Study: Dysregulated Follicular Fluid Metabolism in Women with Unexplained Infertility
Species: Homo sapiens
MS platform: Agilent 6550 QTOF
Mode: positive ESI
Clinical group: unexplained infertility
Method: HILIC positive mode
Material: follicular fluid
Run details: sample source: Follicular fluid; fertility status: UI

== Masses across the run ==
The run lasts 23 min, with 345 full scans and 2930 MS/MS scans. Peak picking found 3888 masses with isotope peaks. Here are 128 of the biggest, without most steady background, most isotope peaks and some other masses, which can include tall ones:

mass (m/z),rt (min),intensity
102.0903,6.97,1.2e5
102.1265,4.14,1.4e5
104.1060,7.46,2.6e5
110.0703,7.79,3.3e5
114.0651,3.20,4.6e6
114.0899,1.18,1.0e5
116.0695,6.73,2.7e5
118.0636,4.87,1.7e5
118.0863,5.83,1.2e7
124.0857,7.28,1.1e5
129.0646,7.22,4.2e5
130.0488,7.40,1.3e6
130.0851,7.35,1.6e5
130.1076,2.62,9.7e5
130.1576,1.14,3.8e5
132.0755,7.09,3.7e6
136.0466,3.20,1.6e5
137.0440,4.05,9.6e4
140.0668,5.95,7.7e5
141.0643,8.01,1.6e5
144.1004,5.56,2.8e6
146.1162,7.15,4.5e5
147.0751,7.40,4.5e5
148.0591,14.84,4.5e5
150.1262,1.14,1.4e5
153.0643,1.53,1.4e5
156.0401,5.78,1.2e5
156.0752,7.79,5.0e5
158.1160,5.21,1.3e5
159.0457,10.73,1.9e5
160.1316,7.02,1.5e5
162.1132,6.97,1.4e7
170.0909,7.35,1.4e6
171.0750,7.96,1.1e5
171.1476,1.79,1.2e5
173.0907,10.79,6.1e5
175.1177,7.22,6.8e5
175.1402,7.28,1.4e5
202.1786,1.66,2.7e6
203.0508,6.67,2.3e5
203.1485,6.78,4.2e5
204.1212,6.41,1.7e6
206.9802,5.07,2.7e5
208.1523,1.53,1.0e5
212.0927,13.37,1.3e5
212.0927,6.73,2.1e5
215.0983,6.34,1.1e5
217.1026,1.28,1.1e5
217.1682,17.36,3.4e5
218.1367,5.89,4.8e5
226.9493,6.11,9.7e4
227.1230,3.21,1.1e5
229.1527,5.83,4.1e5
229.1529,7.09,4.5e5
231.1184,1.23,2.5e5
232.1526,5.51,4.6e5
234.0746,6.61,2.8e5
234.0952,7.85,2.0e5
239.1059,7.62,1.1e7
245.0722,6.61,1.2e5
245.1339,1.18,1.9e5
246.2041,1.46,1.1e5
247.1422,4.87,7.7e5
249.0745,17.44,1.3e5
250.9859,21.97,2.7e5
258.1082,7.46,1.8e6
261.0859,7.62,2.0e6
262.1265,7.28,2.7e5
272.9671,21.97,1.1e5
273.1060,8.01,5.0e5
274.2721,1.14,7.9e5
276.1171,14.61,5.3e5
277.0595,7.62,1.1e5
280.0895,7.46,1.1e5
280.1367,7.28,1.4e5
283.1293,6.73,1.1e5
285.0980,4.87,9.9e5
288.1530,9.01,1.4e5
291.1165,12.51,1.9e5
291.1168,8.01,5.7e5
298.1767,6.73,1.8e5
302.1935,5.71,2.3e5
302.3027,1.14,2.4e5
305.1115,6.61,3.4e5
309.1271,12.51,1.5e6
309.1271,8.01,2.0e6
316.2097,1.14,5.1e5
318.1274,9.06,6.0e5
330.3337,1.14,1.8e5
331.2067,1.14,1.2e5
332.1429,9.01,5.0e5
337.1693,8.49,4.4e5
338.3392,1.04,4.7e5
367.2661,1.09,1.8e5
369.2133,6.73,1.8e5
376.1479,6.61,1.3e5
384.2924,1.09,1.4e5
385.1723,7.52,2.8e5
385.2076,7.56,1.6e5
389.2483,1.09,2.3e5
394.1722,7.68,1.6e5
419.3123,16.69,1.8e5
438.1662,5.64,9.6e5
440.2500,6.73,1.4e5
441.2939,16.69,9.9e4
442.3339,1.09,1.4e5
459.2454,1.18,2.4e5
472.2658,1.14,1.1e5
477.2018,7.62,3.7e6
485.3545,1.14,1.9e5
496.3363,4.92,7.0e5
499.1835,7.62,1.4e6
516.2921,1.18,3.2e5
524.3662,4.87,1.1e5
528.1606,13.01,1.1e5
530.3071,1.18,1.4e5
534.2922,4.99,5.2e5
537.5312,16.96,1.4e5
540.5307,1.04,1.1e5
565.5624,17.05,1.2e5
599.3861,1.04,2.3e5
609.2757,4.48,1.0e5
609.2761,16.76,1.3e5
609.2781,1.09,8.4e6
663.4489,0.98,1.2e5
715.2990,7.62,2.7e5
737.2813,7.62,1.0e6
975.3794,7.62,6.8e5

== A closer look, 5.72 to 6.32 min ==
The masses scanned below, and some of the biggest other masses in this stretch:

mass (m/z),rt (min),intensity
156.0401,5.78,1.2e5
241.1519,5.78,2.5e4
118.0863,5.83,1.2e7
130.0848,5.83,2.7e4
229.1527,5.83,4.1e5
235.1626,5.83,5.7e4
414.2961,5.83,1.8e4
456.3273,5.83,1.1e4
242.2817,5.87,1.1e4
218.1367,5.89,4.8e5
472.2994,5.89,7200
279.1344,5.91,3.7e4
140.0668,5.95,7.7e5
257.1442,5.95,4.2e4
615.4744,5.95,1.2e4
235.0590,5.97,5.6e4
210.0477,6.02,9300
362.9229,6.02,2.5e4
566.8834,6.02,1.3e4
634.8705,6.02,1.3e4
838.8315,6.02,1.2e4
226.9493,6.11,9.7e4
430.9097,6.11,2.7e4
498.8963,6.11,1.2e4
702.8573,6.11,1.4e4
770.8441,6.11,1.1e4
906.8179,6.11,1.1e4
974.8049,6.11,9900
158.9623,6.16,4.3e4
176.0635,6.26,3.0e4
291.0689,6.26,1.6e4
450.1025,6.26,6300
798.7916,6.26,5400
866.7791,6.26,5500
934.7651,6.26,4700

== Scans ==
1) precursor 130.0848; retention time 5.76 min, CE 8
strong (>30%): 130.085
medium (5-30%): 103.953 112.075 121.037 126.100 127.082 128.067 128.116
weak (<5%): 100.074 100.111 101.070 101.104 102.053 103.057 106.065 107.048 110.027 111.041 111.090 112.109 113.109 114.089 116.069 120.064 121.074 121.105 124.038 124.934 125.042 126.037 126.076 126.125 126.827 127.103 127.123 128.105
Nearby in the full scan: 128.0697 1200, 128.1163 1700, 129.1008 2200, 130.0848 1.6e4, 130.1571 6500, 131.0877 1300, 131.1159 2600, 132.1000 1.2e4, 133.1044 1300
Best ion formula, uncertain: C6H12NO2+. A better scan would help confirm this.

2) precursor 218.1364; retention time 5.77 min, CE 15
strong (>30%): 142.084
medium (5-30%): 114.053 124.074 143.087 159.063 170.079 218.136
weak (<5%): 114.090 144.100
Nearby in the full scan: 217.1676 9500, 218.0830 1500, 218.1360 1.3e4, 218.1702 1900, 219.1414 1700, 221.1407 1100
Composition C10H20NO4+; not identified further. (p = 0.90).
Assigned peaks: 114.053 C5H8NO2+; 124.074 C7H10NO+; 142.084 C7H12NO2+; 159.063 C7H11O4+; 218.136 C10H20NO4+ (precursor)

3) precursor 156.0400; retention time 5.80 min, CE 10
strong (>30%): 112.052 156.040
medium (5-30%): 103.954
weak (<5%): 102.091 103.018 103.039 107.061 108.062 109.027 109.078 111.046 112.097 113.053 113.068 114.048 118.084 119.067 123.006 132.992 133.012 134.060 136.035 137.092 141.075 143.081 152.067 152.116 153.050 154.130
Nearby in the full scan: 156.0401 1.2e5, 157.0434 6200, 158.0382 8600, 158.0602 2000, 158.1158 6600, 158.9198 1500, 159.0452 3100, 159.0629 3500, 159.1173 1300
No formula scored well. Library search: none.

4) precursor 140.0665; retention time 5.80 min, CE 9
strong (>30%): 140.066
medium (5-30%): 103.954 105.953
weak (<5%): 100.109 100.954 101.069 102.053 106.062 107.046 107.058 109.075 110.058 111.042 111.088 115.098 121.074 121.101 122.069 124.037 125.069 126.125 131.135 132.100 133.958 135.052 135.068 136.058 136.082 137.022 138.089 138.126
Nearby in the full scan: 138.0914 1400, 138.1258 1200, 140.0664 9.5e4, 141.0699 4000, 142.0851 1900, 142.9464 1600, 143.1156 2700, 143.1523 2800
No formula scored well. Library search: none.

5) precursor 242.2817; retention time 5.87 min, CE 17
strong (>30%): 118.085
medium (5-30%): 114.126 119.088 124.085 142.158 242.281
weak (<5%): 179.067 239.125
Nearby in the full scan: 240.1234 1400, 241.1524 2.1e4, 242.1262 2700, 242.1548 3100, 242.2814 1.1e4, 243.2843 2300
Fragments with one fitting formula: 142.158 C9H20N+, 114.126 C7H16N+. No formula scored well. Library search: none.

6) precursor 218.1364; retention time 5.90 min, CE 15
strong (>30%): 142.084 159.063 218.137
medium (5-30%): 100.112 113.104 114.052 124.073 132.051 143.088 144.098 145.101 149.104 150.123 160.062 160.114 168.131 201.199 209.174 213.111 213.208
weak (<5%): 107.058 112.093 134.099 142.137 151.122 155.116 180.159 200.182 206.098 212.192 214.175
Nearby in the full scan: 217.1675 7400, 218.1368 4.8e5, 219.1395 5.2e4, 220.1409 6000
Best ion formula, uncertain: C10H20NO4+.

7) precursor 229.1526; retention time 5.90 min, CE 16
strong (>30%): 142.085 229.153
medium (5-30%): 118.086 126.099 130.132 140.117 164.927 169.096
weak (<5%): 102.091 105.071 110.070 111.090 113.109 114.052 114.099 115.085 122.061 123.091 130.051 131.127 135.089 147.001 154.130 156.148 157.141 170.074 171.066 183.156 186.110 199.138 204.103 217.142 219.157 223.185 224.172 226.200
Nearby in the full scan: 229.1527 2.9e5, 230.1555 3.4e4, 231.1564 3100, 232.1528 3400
Best ion formula, uncertain: C11H21N2O3+. A better scan would help confirm this. (p = 0.81).
Assigned peaks: 102.091 C5H12NO+; 115.085 C5H11N2O+; 118.086 C5H12NO2+; 123.091 C7H11N2+; 142.085 C7H12NO2+; 169.096 C8H13N2O2+; 186.110 C9H16NO3+; 229.153 C11H21N2O3+ (precursor)

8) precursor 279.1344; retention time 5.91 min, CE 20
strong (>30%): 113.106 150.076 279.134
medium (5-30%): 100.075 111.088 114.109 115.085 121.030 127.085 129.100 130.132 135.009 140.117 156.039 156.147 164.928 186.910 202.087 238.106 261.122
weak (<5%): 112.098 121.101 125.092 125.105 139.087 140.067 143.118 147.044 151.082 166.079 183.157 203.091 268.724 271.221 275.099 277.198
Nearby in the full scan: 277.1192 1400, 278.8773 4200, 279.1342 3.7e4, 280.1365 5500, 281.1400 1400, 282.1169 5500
Losses from the precursor: H2O to 261.122. Fragments with one fitting formula: 143.118 C7H15N2O+, 115.085 C5H11N2O+, 113.106 C6H13N2+. No formula scored well. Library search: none.

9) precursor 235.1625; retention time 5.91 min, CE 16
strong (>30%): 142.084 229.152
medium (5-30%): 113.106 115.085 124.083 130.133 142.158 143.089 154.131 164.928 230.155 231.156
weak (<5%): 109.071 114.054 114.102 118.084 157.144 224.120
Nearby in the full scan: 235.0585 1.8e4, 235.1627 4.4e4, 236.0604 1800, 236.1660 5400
Best ion formula, uncertain: C10H23N2O4+. This ion alone may not settle the call. Some main peaks are unassigned, so the spectrum may be mixed.

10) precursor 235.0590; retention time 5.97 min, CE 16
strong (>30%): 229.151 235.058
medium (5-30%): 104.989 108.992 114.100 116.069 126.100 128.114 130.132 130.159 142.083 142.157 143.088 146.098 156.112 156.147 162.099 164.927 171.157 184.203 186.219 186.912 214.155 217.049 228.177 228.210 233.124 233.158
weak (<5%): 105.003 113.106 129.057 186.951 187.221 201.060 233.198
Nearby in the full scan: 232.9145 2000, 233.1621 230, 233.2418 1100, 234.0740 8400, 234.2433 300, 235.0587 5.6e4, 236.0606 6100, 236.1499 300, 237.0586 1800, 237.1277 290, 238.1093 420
Losses from the precursor: H2O to 217.049. Fragments with one fitting formula: 116.069 C5H10NO2+. No formula scored well. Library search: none.

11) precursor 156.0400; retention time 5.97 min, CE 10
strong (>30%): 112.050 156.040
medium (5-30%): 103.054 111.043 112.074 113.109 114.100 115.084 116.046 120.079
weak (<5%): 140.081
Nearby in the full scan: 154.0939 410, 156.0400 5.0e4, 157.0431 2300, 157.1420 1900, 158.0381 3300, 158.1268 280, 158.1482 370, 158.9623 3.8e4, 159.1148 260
Best ion formula, uncertain: C5H11KNO2+. This ion alone may not settle the call.

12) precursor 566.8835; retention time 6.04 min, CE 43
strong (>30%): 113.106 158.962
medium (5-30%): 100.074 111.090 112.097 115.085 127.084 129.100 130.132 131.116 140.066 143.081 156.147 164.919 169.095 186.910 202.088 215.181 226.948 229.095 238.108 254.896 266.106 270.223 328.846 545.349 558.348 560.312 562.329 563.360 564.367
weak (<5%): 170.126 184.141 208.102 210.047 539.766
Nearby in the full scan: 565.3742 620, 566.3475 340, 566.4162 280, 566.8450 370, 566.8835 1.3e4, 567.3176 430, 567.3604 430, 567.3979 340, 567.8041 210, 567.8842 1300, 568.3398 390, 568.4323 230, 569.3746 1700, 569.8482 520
Fragments with one fitting formula: 130.132 C6H16N3+, 113.106 C6H13N2+. No formula scored well. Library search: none.

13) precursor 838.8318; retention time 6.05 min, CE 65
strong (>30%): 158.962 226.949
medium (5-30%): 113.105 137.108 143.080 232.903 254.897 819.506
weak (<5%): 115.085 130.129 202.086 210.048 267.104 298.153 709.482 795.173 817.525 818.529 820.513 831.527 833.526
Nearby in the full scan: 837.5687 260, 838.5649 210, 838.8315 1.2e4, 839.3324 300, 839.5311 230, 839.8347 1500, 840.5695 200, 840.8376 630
Reads as salt cluster ion (C12O12F18Na7+). A better scan would help confirm this. (p = 0.83)

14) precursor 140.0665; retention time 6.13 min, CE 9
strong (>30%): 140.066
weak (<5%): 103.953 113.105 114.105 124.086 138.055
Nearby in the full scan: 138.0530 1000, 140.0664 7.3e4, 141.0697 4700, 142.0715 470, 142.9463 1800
Best ion formula, uncertain: C5H11NNaO2+. This ion alone may not settle the call.

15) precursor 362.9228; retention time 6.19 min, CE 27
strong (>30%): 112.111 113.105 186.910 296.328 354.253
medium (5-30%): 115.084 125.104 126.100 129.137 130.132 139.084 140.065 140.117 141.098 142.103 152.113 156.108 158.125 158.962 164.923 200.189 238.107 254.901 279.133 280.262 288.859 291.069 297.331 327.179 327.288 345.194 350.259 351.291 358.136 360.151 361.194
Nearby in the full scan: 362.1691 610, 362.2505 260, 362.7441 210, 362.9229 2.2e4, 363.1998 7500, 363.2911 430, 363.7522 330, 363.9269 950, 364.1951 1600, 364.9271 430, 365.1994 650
Fragments with one fitting formula: 130.132 C6H16N3+, 129.137 C7H17N2+, 113.105 C6H13N2+, 112.111 C7H14N+. No formula scored well. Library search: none.

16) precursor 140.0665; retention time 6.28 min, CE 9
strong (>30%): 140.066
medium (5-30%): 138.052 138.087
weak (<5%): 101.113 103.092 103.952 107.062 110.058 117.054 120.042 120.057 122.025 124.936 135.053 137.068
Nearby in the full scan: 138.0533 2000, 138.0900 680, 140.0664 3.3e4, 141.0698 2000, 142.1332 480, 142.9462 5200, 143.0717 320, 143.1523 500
Best ion formula, uncertain: C5H11NNaO2+. This ion alone may not settle the call.

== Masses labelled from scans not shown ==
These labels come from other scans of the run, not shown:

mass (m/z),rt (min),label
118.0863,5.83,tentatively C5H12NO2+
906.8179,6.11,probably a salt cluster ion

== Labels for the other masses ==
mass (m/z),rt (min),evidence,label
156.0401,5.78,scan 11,tentatively C5H11KNO2+
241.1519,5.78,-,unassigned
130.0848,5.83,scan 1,tentatively C6H12NO2+
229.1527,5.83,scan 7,tentatively C11H21N2O3+
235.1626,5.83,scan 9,tentatively C10H23N2O4+ (the spectrum may be mixed)
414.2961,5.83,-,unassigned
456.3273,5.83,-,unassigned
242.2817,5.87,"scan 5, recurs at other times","unassigned (perhaps background, or a peak's tail)"
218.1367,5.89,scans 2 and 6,C10H20NO4+
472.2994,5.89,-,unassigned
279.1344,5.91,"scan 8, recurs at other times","unassigned (perhaps background, or a peak's tail)"
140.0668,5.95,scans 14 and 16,tentatively C5H11NNaO2+
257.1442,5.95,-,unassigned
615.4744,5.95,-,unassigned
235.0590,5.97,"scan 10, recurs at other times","unassigned (perhaps background, or a peak's tail)"
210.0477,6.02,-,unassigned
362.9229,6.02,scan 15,unassigned
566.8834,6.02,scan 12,unassigned
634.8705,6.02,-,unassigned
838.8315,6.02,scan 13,probably a salt cluster ion
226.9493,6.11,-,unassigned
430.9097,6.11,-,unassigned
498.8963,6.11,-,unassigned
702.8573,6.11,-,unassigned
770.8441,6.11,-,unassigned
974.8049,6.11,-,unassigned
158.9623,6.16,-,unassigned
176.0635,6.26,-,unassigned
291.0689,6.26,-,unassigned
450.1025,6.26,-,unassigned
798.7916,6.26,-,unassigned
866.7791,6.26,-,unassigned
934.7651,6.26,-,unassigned